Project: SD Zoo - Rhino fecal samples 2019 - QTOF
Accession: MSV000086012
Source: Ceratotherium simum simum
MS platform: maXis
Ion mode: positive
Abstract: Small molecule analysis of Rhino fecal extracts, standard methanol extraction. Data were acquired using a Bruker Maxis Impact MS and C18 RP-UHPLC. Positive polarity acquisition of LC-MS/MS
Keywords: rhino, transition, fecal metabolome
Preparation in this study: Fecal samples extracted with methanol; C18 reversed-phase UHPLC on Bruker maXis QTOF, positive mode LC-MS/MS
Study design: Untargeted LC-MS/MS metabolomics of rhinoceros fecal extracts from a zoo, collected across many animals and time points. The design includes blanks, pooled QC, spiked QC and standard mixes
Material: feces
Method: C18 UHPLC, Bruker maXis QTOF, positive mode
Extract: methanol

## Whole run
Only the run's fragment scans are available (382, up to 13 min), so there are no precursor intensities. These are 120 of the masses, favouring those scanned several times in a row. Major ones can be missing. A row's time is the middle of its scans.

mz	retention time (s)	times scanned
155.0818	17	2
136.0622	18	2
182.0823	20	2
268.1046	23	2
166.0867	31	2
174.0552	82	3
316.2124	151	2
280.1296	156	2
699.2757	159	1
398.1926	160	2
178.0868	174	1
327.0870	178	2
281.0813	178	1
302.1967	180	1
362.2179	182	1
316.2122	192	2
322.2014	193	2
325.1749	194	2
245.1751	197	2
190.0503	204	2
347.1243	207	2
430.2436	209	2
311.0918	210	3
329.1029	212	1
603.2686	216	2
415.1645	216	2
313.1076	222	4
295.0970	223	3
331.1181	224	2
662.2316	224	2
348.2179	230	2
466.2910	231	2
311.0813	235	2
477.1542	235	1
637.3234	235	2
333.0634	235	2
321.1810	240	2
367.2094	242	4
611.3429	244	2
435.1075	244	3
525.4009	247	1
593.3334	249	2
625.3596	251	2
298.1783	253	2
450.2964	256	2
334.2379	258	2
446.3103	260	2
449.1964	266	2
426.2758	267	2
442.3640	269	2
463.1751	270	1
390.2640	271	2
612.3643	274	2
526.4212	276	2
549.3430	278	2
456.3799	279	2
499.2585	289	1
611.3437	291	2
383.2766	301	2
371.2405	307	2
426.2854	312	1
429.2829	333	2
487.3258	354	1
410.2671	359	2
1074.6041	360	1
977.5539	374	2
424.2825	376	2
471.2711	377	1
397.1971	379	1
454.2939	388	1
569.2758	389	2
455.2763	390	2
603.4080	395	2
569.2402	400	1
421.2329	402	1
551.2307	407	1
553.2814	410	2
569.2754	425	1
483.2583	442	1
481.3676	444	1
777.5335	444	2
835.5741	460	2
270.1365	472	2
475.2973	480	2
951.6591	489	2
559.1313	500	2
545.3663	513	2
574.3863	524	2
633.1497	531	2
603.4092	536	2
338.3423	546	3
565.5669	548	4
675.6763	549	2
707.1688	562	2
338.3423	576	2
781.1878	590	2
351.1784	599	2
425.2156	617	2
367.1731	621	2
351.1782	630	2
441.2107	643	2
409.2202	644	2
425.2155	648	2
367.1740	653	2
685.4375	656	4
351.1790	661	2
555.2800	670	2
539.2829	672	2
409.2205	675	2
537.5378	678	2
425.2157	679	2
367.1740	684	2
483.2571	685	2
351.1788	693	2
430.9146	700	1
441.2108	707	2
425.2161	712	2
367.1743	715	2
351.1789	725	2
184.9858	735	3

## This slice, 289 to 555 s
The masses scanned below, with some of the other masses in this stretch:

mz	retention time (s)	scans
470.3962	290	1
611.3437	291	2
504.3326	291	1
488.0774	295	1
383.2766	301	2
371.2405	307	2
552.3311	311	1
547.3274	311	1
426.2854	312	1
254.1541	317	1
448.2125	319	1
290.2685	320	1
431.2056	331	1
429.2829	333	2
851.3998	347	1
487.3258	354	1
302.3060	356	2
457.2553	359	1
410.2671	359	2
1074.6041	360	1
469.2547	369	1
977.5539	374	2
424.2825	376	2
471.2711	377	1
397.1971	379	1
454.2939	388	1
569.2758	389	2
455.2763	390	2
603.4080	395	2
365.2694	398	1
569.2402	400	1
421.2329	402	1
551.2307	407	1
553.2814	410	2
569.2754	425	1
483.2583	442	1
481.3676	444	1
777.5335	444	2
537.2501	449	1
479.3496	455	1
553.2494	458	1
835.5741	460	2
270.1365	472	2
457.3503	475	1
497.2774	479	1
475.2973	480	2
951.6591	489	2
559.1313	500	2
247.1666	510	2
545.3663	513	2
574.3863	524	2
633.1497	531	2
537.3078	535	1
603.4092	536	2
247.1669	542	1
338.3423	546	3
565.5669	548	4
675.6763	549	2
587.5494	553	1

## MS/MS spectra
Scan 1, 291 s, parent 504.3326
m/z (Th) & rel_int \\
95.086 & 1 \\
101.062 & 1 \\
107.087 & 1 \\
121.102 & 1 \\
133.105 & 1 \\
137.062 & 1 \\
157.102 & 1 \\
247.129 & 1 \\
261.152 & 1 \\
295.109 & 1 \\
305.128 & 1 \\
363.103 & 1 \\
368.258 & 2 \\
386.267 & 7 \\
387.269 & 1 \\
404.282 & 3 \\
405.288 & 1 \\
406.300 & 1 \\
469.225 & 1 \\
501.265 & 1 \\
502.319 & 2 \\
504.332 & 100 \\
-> Best ion formula, uncertain: C27H47NNaO6+. This scan alone may not settle the call. (p = 0.72).
Peak assignments: 504.332 precursor | 404.282 C24H38NO4+ | 386.267 C22H37NNaO3+ | 157.102 C12H13+ | 121.102 C9H13+ | 107.087 C8H11+ | 95.086 C7H11+

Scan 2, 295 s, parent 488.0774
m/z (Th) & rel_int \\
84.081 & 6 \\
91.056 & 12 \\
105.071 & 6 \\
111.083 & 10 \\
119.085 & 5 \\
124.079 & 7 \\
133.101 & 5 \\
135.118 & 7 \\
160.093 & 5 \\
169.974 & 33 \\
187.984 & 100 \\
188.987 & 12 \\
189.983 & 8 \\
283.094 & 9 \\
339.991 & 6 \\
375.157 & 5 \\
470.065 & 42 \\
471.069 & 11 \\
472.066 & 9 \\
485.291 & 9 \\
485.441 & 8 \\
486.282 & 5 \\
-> Best ion formula, uncertain: C22H22N3O4S3+. (p = 0.57).
Peak assignments: 470.065 C22H20N3O3S3+ | 187.984 C6H6NO2S2+ | 169.974 C6H4NOS2+ | 135.118 C10H15+ | 133.101 C10H13+ | 119.085 C9H11+ | 105.071 C8H9+ | 84.081 C5H10N+

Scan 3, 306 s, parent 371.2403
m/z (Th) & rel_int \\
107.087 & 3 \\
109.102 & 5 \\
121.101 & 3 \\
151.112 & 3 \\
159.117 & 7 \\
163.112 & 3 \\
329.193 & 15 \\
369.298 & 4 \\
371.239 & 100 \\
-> Composition C18H36NaO6+; not identified further. This scan alone may not settle the call. (p = 0.91).
Peak assignments: 371.239 precursor | 329.193 C15H30NaO6+ | 163.112 C11H15O+ | 159.117 C12H15+ | 151.112 C10H15O+ | 121.101 C9H13+ | 109.102 C8H13+

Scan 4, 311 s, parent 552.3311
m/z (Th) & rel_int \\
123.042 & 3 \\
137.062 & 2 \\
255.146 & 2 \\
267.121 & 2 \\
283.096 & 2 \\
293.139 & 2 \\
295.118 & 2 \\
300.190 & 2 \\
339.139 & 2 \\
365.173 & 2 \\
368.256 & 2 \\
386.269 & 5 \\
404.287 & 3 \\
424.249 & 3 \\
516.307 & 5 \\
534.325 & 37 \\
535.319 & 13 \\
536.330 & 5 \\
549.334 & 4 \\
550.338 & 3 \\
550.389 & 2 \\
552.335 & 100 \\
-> Best ion formula, uncertain: C33H46NO6+. (p = 0.82).
Peak assignments: 552.335 precursor | 534.325 C33H44NO5+ | 424.249 C26H34NO4+ | 386.269 C24H36NO3+ | 295.118 C15H19O6+ | 293.139 C16H21O5+ | 283.096 C17H15O4+ | 267.121 C14H19O5+

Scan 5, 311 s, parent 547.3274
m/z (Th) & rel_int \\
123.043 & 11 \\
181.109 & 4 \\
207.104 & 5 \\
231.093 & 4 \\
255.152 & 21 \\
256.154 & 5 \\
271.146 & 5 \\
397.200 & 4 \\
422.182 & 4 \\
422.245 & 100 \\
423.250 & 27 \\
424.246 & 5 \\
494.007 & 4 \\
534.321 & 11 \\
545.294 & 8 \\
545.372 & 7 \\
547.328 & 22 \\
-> Likely formula C32H42N4O4 ([M+H]+, ion C32H43N4O4+). (p = 0.77).
Peak assignments: 547.328 precursor | 424.246 C26H34NO4+ | 422.245 C25H32N3O3+ | 271.146 C16H19N2O2+

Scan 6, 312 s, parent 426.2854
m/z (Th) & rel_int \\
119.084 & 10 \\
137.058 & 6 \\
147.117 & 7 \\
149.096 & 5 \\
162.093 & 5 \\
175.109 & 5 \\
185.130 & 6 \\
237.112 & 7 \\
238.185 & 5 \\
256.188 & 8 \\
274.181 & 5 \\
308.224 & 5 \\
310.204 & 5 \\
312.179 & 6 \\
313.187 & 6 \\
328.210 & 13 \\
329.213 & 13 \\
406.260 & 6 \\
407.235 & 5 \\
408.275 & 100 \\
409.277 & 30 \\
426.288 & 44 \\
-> Likely formula C23H39NO6 ([M+H]+, ion C23H40NO6+). (p = 0.84).
Peak assignments: 426.288 precursor | 408.275 C23H38NO5+ | 329.213 C21H29O3+ | 328.210 C17H30NO5+ | 312.179 C16H26NO5+ | 310.204 C17H28NO4+ | 308.224 C18H30NO3+ | 237.112 C13H17O4+ | 149.096 C10H13O+ | 147.117 C11H15+
Structure candidates for C23H39NO6 [M+H]+, most likely first: Prostaglandin E2 serinol amide, CCCCCC(O)C=CC1C(O)CC(=O)C1CC=CCCCC(=O)NC(CO)CO: 21% | other: 79%

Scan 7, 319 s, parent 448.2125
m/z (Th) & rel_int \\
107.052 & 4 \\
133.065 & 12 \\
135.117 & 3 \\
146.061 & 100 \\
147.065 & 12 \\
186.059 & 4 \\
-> Best ion formula, uncertain: C27H30NO5+. This scan alone may not settle the call. (p = 0.80).
Peak assignments: 146.061 C9H8NO+ | 133.065 C9H9O+

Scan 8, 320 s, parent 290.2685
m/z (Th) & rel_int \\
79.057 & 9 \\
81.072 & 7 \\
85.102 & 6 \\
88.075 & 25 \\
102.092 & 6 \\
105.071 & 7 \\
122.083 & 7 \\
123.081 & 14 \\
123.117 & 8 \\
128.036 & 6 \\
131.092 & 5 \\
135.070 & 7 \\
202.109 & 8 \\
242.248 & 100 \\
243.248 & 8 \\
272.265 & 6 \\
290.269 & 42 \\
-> Likely formula C16H35NO3 ([M+H]+, ion C16H36NO3+). (p = 0.77).
Peak assignments: 290.269 precursor | 242.248 C15H32NO+ | 123.117 C9H15+ | 123.081 C8H11O+ | 122.083 C4H12NO3+ | 105.071 C8H9+ | 102.092 C5H12NO+ | 88.075 C4H10NO+ | 85.102 C6H13+
Structure candidates for C16H35NO3 [M+H]+, most likely first: N,N-bis(2-hydroxyethyl)dodecan-1-amine oxide, CCCCCCCCCCCC[N+]([O-])(CCO)CCO: 46% | other: 54%

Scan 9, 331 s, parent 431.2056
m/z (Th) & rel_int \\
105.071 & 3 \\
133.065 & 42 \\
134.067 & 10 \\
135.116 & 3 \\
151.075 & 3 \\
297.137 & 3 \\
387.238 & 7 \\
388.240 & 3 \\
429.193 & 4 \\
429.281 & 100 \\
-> Best ion formula, uncertain: C24H31O7+. This scan alone may not settle the call. Some main peaks are unassigned, so the spectrum may be mixed.

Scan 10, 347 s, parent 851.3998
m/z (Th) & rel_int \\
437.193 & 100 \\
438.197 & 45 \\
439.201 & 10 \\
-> Best ion formula, uncertain: C48H60NaO12+. (p = 0.79)

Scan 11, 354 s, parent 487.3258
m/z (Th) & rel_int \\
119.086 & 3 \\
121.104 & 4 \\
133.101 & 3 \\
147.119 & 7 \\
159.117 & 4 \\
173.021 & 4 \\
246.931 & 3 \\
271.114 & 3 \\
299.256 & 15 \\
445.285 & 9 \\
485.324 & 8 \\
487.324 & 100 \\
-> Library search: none. Formula: undetermined. By mass alone: 159.117 C12H15+, 119.086 C9H11+.

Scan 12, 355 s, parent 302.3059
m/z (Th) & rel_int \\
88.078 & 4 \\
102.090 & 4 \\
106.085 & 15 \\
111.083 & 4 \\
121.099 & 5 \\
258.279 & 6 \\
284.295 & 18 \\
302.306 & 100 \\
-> Composition C18H40NO2+; not identified further. This scan alone may not settle the call.

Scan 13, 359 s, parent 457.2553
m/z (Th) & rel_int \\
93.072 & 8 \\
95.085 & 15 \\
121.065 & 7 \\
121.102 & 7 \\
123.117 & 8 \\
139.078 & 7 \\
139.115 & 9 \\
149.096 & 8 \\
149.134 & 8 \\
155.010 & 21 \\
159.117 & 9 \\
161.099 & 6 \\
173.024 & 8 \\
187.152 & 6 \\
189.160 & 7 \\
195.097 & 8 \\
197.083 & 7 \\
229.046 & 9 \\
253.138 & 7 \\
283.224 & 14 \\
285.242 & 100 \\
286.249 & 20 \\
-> Tentatively the lipid LPG 14:0 (C20H41O9P, [M+H]+). (p = 0.52).
Peak assignments: 285.242 C17H33O3+ | 229.046 C6H14O7P+ | 159.117 C12H15+ | 155.010 C3H8O5P+ | 149.096 C10H13O+ | 123.117 C9H15+ | 121.102 C9H13+ | 121.065 C8H9O+ | 95.085 C7H11+

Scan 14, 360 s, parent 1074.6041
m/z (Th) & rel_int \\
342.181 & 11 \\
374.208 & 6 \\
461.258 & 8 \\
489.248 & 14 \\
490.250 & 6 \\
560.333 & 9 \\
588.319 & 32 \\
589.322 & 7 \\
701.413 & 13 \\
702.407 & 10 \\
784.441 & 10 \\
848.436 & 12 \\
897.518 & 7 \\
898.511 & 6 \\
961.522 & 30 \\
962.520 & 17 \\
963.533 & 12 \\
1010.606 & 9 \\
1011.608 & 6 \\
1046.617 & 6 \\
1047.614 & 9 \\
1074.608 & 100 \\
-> Likely formula C56H83N9O10S ([M+H]+, ion C56H84N9O10S+). (p = 0.95).
Peak assignments: 1074.608 precursor | 1046.617 C55H84N9O9S+
Structure candidates for C56H83N9O10S [M+H]+, most likely first: CCC(C)C1N=C(O)C(CC(C)C)N=C(O)C(CC[S+](C)[O-])N=C(O)C(C(C)CC)N=C(O)C(C(C)C)N=C(O)C(Cc2ccccc2)N=C(O)C(Cc2ccccc2)N=C(O)C2CCCN2C(=O)C2CCCN2C1=O: 49% | Cyclolinopeptide C, CCC(C)C1NC(=O)C(CC[S+](C)[O-])NC(=O)C(C(C)CC)NC(=O)C(C(C)C)NC(=O)C(Cc2ccccc2)NC(=O)C(Cc2ccccc2)NC(=O)C2CCCN2C(=O)C2CCCN2C(=O)C(C(C)CC)NC1=O: 18% | other: 33%

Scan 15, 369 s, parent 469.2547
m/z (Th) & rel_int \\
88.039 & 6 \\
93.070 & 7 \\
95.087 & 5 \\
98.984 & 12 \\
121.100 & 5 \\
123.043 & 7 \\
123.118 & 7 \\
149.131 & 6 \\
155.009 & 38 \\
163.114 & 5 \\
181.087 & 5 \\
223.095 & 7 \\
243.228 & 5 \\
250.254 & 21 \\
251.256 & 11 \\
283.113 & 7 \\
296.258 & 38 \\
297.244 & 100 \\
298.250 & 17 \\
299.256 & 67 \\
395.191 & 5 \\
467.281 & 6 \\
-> Likely formula C21H41O9P ([M+H]+, ion C21H42O9P+).

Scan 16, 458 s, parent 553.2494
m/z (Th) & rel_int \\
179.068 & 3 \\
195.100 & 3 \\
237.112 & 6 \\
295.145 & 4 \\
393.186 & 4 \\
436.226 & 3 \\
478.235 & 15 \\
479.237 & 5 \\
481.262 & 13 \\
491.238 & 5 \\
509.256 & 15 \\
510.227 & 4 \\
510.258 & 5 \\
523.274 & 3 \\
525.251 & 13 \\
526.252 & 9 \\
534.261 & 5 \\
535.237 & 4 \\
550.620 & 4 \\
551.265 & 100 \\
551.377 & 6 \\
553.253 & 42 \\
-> Best ion formula, uncertain: C32H33N4O5+. This scan alone may not settle the call.

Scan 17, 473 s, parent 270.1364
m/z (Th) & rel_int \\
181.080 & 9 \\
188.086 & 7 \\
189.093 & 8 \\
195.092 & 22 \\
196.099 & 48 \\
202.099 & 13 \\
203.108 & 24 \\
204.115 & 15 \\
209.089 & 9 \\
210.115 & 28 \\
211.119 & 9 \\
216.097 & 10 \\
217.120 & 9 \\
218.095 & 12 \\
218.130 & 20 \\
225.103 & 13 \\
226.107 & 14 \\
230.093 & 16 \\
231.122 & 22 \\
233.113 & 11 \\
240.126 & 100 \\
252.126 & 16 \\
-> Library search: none. Formula: undetermined. Precursor loses H2O to 252.126, CH2O to 240.126, C2H4O2 to 210.115.

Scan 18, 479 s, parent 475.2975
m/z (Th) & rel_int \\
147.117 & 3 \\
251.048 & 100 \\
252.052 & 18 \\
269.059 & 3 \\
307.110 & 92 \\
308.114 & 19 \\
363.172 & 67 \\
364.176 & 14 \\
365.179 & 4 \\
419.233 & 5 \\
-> Likely formula C28H43O4P ([M+H]+, ion C28H44O4P+). (p = 0.90).
Peak assignments: 419.233 C24H36O4P+ | 363.172 C20H28O4P+ | 307.110 C16H20O4P+ | 251.048 C12H12O4P+

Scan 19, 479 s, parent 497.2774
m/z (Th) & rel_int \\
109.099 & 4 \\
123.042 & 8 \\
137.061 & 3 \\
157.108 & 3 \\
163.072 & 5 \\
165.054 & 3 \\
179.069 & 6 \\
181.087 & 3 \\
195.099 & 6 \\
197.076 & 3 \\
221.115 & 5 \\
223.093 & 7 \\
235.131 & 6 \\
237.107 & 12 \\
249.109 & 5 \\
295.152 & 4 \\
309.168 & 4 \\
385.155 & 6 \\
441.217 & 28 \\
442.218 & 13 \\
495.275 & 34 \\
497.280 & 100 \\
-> Elutes with scan 18, and together they fit one molecule, C28H43O4P, as [M+H]+ there and [M+Na]+ here. Without that clue: Best ion formula, uncertain: C24H41N4O5S+. This scan alone may not settle the call. (p = 0.69).
Peak assignments: 441.217 C20H33N4O5S+ | 385.155 C16H25N4O5S+ | 237.107 C12H17N2OS+ | 235.131 C9H19N2O5+ | 221.115 C8H17N2O5+ | 197.076 C9H13N2OS+ | 195.099 C6H15N2O5+ | 181.087 C10H13O3+ | 163.072 C5H11N2O4+ | 157.108 C6H13N4O+ | 137.061 C8H9O2+ | 123.042 C2H7N2O4+

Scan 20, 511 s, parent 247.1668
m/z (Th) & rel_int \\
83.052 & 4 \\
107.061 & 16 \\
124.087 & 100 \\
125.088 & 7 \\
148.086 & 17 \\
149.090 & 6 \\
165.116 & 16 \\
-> Best ion formula, uncertain: C12H19N6+. This scan alone may not settle the call. (p = 0.86).
Peak assignments: 124.087 C6H10N3+ | 107.061 C6H7N2+

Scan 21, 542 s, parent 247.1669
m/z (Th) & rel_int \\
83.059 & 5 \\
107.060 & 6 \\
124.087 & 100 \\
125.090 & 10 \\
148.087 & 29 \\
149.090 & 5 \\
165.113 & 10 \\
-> Best ion formula, uncertain: C12H19N6+. (p = 0.74).
Peak assignments: 165.113 C8H13N4+ | 148.087 C8H10N3+ | 124.087 C6H10N3+ | 107.060 C6H7N2+

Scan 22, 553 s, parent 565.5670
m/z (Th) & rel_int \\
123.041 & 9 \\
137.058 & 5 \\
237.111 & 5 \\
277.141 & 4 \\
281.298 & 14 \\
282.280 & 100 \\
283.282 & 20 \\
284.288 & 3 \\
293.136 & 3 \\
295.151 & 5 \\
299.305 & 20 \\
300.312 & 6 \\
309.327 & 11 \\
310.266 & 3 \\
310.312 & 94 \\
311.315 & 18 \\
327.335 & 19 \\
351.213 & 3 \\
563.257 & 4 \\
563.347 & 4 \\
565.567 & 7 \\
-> [M+H]+ of C36H72N2O2; probably N-[2-(hexadecanoylamino)ethyl]octadecanamide, CCCCCCCCCCCCCCCCCC(=O)NCCNC(=O)CCCCCCCCCCCCCCC or a near isomer. (p = 0.72).
Peak assignments: 565.567 precursor | 310.312 C20H40NO+ | 309.327 C20H41N2+ | 299.305 C18H39N2O+ | 282.280 C18H36NO+ | 281.298 C18H37N2+

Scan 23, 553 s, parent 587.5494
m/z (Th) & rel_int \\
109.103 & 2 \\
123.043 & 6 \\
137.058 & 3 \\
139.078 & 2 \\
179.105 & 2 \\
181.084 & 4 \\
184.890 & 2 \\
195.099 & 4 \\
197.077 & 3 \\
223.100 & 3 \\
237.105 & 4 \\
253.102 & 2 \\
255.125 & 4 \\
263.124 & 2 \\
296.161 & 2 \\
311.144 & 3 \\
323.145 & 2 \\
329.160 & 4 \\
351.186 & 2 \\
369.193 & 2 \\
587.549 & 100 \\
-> Best ion formula, uncertain: C36H72N2NaO2+. This ion alone may not settle the call.

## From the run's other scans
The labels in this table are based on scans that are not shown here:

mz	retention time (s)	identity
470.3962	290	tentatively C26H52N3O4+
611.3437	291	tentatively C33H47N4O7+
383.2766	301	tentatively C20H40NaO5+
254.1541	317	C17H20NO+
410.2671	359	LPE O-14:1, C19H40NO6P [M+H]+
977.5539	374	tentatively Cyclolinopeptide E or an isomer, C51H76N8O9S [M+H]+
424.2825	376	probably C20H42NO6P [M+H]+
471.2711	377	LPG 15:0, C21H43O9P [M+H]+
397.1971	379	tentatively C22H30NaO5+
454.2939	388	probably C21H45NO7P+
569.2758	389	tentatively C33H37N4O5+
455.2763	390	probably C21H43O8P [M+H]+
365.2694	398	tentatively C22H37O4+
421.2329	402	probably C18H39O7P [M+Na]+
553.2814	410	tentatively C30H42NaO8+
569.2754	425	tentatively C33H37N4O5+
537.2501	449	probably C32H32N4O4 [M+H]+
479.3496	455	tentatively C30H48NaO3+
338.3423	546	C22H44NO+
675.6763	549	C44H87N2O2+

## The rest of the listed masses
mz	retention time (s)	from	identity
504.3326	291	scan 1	tentatively C27H47NNaO6+
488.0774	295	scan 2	tentatively C22H22N3O4S3+
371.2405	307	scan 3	probably C18H36NaO6+
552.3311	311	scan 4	tentatively C33H46NO6+
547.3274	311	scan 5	probably C32H42N4O4 [M+H]+
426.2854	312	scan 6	probably C23H39NO6 [M+H]+
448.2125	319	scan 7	tentatively C27H30NO5+
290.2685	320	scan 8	probably C16H35NO3 [M+H]+
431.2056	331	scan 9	tentatively C24H31O7+ (the spectrum may be mixed)
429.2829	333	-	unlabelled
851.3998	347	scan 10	tentatively C48H60NaO12+
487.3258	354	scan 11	unlabelled
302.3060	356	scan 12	probably C18H40NO2+
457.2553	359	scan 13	tentatively LPG 14:0, C20H41O9P [M+H]+
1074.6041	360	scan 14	probably C56H83N9O10S [M+H]+
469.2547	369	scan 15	probably C21H41O9P [M+H]+
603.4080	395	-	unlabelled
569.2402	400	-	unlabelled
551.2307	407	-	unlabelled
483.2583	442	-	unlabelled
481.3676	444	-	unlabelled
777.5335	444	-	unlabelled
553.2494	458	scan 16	tentatively C32H33N4O5+
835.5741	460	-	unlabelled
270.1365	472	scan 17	unlabelled
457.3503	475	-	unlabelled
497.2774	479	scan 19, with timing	tentatively C24H41N4O5S+, though it may just be [M+Na]+ of the molecule that gives 475.2973 (C28H43O4P)
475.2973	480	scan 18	probably C28H43O4P [M+H]+
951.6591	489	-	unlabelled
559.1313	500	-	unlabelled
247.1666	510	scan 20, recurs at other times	tentatively C12H19N6+ (perhaps background, or a peak's tail)
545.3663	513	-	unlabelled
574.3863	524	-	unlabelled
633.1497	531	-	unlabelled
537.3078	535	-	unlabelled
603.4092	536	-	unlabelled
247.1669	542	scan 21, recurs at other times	tentatively C12H19N6+ (perhaps background, or a peak's tail)
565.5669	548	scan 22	likely N-[2-(hexadecanoylamino)ethyl]octadecanamide or an isomer, C36H72N2O2 [M+H]+, usually a lab contaminant
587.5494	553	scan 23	tentatively C36H72N2NaO2+